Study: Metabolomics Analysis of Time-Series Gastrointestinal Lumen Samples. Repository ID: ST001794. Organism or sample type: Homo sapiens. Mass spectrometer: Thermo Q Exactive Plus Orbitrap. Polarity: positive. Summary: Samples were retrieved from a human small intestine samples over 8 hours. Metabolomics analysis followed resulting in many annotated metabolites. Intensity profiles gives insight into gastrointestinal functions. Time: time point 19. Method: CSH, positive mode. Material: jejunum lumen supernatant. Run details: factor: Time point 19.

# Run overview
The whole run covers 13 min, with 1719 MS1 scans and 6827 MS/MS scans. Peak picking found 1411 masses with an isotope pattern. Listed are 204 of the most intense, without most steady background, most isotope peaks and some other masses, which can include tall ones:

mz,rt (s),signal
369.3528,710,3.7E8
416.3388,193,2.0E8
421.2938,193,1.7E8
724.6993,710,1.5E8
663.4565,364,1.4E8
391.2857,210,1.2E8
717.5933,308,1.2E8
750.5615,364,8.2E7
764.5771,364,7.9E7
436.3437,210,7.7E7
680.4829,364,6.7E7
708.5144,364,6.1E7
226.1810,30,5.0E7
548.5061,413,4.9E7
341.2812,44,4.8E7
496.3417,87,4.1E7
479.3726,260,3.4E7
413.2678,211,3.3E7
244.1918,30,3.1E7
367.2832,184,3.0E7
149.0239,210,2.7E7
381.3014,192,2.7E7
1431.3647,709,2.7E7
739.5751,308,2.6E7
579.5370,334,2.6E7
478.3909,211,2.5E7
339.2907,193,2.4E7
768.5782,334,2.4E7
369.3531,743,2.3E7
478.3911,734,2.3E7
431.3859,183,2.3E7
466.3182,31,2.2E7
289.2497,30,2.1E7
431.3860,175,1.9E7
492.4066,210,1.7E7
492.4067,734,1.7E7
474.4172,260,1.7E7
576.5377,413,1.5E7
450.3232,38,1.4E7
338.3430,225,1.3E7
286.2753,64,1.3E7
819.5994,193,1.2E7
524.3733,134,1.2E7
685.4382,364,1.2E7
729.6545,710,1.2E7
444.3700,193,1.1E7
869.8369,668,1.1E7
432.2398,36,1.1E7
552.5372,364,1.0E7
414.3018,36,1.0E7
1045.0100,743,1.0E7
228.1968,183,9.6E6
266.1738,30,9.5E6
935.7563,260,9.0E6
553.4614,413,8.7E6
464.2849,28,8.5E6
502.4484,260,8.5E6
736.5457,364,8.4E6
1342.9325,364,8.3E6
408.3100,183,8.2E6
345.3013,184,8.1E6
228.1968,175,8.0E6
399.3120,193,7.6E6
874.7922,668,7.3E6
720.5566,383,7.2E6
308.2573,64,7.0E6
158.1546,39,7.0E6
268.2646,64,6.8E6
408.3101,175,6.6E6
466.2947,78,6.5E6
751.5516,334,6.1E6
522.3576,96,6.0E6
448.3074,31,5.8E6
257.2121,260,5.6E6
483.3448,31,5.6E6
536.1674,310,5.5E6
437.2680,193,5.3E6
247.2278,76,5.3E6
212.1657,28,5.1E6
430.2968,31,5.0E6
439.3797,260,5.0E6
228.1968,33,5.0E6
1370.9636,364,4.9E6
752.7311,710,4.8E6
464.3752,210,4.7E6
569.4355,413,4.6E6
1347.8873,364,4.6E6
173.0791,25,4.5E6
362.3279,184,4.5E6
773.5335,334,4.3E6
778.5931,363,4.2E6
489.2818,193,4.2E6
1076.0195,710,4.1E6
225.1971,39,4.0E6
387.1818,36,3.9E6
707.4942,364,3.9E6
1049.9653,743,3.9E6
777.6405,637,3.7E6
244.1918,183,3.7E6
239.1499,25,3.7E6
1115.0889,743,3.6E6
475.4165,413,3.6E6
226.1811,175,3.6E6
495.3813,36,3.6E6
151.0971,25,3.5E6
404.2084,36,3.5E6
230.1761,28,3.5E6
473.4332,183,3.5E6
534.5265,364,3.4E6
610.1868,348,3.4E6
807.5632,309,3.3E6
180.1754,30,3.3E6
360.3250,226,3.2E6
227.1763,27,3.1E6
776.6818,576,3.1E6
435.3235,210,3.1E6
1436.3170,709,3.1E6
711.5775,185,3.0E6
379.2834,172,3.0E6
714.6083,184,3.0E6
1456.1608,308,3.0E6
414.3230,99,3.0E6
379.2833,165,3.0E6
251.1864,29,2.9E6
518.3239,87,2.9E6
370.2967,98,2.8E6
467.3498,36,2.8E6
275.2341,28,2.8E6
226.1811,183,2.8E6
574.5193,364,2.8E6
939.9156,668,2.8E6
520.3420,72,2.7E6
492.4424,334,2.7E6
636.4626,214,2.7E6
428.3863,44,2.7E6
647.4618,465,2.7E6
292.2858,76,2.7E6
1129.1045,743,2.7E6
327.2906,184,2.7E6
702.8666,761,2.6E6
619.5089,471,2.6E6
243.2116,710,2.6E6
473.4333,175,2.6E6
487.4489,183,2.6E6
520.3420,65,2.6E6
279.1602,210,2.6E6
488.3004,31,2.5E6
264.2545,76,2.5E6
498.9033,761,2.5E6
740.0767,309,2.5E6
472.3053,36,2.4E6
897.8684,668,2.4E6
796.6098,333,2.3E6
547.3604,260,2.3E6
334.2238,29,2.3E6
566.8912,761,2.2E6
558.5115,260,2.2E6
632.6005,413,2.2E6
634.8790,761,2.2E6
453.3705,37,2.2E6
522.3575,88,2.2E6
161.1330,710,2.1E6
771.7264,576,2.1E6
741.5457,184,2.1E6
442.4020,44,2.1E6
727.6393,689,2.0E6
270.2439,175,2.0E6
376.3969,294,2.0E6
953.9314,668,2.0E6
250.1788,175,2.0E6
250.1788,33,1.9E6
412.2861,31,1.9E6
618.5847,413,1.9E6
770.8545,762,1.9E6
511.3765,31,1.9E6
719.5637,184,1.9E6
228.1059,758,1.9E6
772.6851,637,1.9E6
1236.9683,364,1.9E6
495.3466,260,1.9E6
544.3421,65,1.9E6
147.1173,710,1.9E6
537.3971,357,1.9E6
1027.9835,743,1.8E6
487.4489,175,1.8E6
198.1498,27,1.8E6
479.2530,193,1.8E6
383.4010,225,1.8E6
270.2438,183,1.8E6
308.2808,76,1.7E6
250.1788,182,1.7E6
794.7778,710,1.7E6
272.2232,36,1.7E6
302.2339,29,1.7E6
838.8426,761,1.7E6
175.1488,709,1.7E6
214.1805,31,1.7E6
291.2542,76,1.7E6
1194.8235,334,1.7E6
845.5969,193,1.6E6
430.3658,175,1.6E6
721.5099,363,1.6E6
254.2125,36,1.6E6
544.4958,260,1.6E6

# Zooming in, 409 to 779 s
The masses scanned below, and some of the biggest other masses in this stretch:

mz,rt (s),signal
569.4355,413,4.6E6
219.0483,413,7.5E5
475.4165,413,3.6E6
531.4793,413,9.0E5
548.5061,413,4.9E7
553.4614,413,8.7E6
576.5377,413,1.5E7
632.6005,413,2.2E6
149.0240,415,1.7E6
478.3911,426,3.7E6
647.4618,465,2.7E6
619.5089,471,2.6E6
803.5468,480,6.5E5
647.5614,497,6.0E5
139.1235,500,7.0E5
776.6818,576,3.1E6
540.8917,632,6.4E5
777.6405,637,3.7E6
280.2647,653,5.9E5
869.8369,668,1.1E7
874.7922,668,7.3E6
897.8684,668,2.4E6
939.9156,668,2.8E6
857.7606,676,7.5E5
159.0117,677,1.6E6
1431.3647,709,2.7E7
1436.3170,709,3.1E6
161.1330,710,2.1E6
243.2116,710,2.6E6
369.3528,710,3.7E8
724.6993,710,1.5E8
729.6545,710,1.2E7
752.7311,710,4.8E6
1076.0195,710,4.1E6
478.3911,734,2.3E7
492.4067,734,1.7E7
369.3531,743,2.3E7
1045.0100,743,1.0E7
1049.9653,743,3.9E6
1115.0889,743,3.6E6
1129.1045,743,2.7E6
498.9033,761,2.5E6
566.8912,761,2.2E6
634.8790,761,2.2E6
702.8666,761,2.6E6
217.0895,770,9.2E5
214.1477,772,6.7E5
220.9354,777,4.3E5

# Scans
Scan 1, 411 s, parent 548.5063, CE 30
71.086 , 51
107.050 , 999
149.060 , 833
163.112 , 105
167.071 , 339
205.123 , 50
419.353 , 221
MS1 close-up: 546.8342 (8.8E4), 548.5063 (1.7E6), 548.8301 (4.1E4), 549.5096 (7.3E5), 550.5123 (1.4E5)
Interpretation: Composition C35H66NO3+; not identified further. (p = 0.99). Class: Fatty Acyls.
Peaks: 419.353 C27H47O3+ loss of C8H19N; 205.123 C13H17O2+; 167.071 C9H11O3+; 163.112 C11H15O+; 149.060 C9H9O2+; 107.050 C7H7O+; 71.086 C5H11+

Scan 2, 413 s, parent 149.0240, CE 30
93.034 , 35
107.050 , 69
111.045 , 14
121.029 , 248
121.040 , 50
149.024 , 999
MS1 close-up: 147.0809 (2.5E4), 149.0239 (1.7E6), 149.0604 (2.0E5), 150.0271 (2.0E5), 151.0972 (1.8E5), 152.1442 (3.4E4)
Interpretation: Composition C8H5O3+; not identified further. Possibly formed in the source. (p = 1.00).
Peaks: 149.024 C8H5O3+ precursor; 121.029 C7H5O2+ loss of CO; 93.034 C6H5O+ loss of C2O2

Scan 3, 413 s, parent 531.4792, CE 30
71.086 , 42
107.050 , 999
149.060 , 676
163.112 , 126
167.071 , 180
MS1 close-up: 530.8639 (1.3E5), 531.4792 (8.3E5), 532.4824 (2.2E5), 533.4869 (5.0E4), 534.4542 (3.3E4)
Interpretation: Appears at about the same time as scan 1, and the two masses fit one molecule, C35H62O3, as [M+NH4]+ there and [M+H]+ here. [M+H]+ of C35H62O3; probably Irganox 1076, CCCCCCCCCCCCCCCCCCOC(=O)CCc1cc(C(C)(C)C)c(O)c(C(C)(C)C)c1 or a near isomer. (p = 0.77).
Peaks: 167.071 C9H11O3+; 163.112 C11H15O+; 149.060 C9H9O2+; 107.050 C7H7O+; 71.086 C5H11+

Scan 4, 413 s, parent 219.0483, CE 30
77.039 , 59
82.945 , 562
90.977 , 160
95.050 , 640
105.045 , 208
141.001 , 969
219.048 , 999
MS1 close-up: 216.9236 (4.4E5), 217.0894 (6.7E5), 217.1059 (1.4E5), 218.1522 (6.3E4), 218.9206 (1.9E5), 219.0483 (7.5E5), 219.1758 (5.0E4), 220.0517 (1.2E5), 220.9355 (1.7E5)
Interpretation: Diphenylsulfone, O=S(=O)(c1ccccc1)c1ccccc1; C12H10O2S, [M+H]+. No standard was run. (p = 0.91).
Ranked candidates for C12H10O2S [M+H]+: 91% Diphenylsulfone, O=S(=O)(c1ccccc1)c1ccccc1; 9% not listed
Peaks: 219.048 C12H11O2S+ precursor; 141.001 C6H5O2S+ from *S(=O)(=O)c1ccccc1; 95.050 C6H7O+ loss of C6H4OS; 77.039 C6H5+ phenyl

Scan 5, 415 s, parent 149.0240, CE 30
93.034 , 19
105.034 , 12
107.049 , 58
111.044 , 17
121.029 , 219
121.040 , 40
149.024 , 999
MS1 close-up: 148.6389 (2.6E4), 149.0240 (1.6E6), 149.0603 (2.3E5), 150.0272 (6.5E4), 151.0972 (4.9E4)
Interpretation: Composition C8H5O3+; not identified further. Possibly formed in the source. (p = 1.00).
Peaks: 149.024 C8H5O3+ precursor; 121.029 C7H5O2+ loss of CO; 105.034 C7H5O+ loss of CO2; 93.034 C6H5O+ loss of C2O2

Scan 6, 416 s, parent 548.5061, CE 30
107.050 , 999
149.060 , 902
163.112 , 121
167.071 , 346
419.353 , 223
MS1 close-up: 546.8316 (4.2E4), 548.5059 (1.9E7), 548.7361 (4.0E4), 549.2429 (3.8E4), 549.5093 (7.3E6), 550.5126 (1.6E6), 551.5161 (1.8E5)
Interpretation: Elutes with scan 3, and the two masses fit one molecule, C35H62O3, as [M+H]+ there and [M+NH4]+ here. So this ion is probably C35H66NO3+.
Peaks: 419.353 C27H47O3+ loss of C8H19N; 167.071 C9H11O3+; 163.112 C11H15O+; 149.060 C9H9O2+; 107.050 C7H7O+

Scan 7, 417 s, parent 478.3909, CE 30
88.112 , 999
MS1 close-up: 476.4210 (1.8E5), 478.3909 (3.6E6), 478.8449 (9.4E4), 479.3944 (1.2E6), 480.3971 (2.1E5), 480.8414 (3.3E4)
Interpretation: Composition C29H52NO4+; not identified further. (p = 0.91). Class: Steroids and steroid derivatives.
Peaks: 88.112 C5H14N+

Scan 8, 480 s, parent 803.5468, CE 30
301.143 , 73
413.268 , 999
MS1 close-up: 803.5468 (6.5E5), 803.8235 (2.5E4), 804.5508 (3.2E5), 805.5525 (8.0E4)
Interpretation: Best ion formula, uncertain: C48H76NaO8+. (p = 0.89).
Peaks: 413.268 C24H38NaO4+; 301.143 C16H22NaO4+

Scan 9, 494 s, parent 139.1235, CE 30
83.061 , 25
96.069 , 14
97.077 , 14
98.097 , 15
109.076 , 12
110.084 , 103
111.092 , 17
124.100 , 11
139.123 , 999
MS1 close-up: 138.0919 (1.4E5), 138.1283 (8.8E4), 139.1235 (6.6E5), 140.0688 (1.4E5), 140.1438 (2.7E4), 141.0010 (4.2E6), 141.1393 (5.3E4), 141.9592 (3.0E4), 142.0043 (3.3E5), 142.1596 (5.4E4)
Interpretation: Composition C8H15N2+; not identified further. (p = 1.00).
Ranked candidates: 20% C4mim, CCCCn1cc[n+](C)c1 as [M]+; 9% 5-butan-2-yl-2-methyl-1H-imidazole, CCC(C)c1cnc(C)[nH]1 as [M+H]+; 5% 5-butan-2-yl-1-methylimidazole, CCC(C)c1cncn1C as [M+H]+; 66% not listed
Peaks: 139.123 C8H15N2+ precursor; 111.092 C6H11N2+ loss of C2H4; 109.076 C6H9N2+ loss of C2H6; 98.097 C6H12N+ loss of C2H3N; 97.077 C5H9N2+ loss of C3H6; 83.061 C4H7N2+ loss of C4H8

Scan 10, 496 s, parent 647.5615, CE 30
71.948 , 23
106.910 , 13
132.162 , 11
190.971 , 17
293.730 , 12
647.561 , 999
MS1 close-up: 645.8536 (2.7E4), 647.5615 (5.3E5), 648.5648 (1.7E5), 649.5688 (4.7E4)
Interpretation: Likely inorganic or metal-containing ion. (p = 0.65)

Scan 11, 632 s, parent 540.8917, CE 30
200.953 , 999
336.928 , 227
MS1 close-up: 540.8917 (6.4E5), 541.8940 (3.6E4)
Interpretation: Likely inorganic or metal-containing ion. (p = 0.80)

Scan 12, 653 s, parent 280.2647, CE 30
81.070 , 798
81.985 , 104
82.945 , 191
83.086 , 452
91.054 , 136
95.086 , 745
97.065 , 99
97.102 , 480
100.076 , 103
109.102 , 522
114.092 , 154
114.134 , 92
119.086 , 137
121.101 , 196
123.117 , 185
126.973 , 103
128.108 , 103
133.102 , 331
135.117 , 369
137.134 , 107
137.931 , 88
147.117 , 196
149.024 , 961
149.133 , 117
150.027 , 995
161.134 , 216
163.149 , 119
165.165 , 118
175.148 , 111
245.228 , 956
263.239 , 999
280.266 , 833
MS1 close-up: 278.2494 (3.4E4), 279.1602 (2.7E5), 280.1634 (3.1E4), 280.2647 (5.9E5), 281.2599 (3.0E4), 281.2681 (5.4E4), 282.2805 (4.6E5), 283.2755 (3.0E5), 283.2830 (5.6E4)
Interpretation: Composition C18H34NO+; not identified further. (p = 0.97).
Peaks: 280.266 C18H34NO+ precursor; 245.228 C18H29+ loss of H2O + NH3; 165.165 C12H21+ loss of C6H13NO; 163.149 C12H19+ loss of C6H15NO; 149.133 C11H17+ loss of C7H17NO; 147.117 C11H15+; 137.134 C10H17+ loss of C8H17NO; 135.117 C10H15+ loss of C8H19NO; 133.102 C10H13+; 128.108 C7H14NO+ loss of C11H20; 123.117 C9H15+ loss of C9H19NO; 121.101 C9H13+ loss of C9H21NO; 119.086 C9H11+; 114.092 C6H12NO+ loss of C12H22; 109.102 C8H13+ loss of C10H21NO; 100.076 C5H10NO+ loss of C13H24; 97.102 C7H13+ loss of C11H21NO; 97.065 C6H9O+ loss of C12H25N; 95.086 C7H11+ loss of C11H23NO; 91.054 C7H7+; 83.086 C6H11+ loss of C12H23NO; 81.070 C6H9+ loss of C12H25NO

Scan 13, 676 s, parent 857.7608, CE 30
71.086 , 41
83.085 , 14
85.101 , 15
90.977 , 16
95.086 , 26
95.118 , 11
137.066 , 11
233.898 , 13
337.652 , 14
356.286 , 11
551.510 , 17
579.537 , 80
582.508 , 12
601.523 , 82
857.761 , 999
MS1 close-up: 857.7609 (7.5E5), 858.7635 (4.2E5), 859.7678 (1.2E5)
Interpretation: Composition C53H102NaO6+; not identified further. A better scan would help confirm this.

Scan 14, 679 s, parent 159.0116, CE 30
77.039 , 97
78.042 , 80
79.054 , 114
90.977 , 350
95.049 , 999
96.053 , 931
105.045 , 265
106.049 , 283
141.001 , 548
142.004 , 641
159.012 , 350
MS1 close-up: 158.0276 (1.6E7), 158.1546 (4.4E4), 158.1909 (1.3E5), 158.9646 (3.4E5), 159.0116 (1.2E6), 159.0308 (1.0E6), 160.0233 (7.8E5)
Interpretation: Benzenesulfonic acid, O=S(=O)(O)c1ccccc1; C6H6O3S, [M+H]+. No standard was run. Some main peaks are unassigned, so the spectrum may be mixed. The spectrum may be mixed.

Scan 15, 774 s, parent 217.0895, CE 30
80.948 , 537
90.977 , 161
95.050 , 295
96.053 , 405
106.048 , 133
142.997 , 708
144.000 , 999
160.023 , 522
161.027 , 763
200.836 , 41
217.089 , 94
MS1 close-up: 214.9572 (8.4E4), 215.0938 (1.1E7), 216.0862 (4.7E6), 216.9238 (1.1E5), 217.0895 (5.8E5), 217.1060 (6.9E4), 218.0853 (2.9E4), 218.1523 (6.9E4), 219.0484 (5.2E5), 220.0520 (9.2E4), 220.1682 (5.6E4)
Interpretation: Mass differences fit C4H8 to 161.027. Fragments with one fitting formula: 95.050 C6H7O+.

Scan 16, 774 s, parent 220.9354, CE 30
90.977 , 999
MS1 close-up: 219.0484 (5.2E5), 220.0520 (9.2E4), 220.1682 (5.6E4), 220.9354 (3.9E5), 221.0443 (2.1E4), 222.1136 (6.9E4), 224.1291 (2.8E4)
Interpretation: Likely inorganic or metal-containing ion. (p = 0.65)

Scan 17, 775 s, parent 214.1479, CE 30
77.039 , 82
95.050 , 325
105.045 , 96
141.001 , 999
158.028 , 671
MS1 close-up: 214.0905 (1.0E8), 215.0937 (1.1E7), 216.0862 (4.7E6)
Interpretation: No annotation. The spectrum may be mixed.

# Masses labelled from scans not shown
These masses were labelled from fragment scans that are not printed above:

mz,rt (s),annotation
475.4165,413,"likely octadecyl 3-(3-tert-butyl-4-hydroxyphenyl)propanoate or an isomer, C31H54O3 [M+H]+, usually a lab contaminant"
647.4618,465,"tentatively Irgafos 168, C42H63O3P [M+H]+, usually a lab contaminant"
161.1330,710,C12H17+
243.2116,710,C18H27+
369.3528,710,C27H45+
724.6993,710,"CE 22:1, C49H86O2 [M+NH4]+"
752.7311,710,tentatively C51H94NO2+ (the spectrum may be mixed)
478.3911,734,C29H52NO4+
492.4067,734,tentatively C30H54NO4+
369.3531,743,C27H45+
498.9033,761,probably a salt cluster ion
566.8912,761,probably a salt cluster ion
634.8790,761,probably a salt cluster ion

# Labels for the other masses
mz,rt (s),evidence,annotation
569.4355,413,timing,"probably [M+K]+ of the molecule that gives 531.4793 (likely Irganox 1076 or an isomer), usually a lab contaminant"
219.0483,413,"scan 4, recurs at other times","Diphenylsulfone, C12H10O2S [M+H]+, usually a lab contaminant (perhaps background, or a peak's tail)"
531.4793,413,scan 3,"likely Irganox 1076 or an isomer, C35H62O3 [M+H]+, usually a lab contaminant"
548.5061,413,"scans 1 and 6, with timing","probably [M+NH4]+ of the molecule that gives 531.4793 (likely Irganox 1076 or an isomer), usually a lab contaminant"
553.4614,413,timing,"probably [M+Na]+ of the molecule that gives 531.4793 (likely Irganox 1076 or an isomer), usually a lab contaminant"
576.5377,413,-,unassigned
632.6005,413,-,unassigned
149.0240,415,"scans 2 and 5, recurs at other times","C8H5O3+ (perhaps background, or a peak's tail)"
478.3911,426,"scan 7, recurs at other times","C29H52NO4+ (perhaps background, or a peak's tail)"
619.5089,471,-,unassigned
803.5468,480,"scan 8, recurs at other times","tentatively C48H76NaO8+ (perhaps background, or a peak's tail)"
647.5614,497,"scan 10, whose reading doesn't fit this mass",unassigned
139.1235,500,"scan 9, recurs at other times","C8H15N2+ (perhaps background, or a peak's tail)"
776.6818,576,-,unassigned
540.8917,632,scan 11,probably an inorganic or metal-containing ion
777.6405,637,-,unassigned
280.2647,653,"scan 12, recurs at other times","C18H34NO+ (perhaps background, or a peak's tail)"
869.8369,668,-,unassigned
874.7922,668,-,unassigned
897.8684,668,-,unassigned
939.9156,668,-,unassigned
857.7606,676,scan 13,probably C53H102NaO6+
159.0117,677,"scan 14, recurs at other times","likely Benzenesulfonic acid, C6H6O3S [M+H]+ (the spectrum may be mixed), usually a lab contaminant (perhaps background, or a peak's tail)"
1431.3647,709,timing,probably [2M+NH4]+ of the molecule that gives 724.6993 (CE 22:1)
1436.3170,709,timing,probably [2M+Na]+ of the molecule that gives 724.6993 (CE 22:1)
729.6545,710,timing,probably [M+Na]+ of the molecule that gives 724.6993 (CE 22:1)
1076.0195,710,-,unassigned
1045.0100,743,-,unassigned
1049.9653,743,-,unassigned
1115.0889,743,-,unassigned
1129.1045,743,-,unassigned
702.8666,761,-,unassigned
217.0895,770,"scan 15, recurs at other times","unassigned (perhaps background, or a peak's tail)"
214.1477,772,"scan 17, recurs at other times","unassigned (perhaps background, or a peak's tail)"
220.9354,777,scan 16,probably an inorganic or metal-containing ion

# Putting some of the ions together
- At 413 s, 4 masses probably come from one molecule, likely Irganox 1076 or an isomer (C35H62O3), usually a lab contaminant: 531.4793 [M+H]+, 553.4614 [M+Na]+, 548.5061 [M+NH4]+ and 569.4355 [M+K]+.
- At 710 s, 4 masses probably come from one molecule, CE 22:1 (C49H86O2): 724.6993 [M+NH4]+, 729.6545 [M+Na]+, 1436.3170 [2M+Na]+ and 1431.3647 [2M+NH4]+.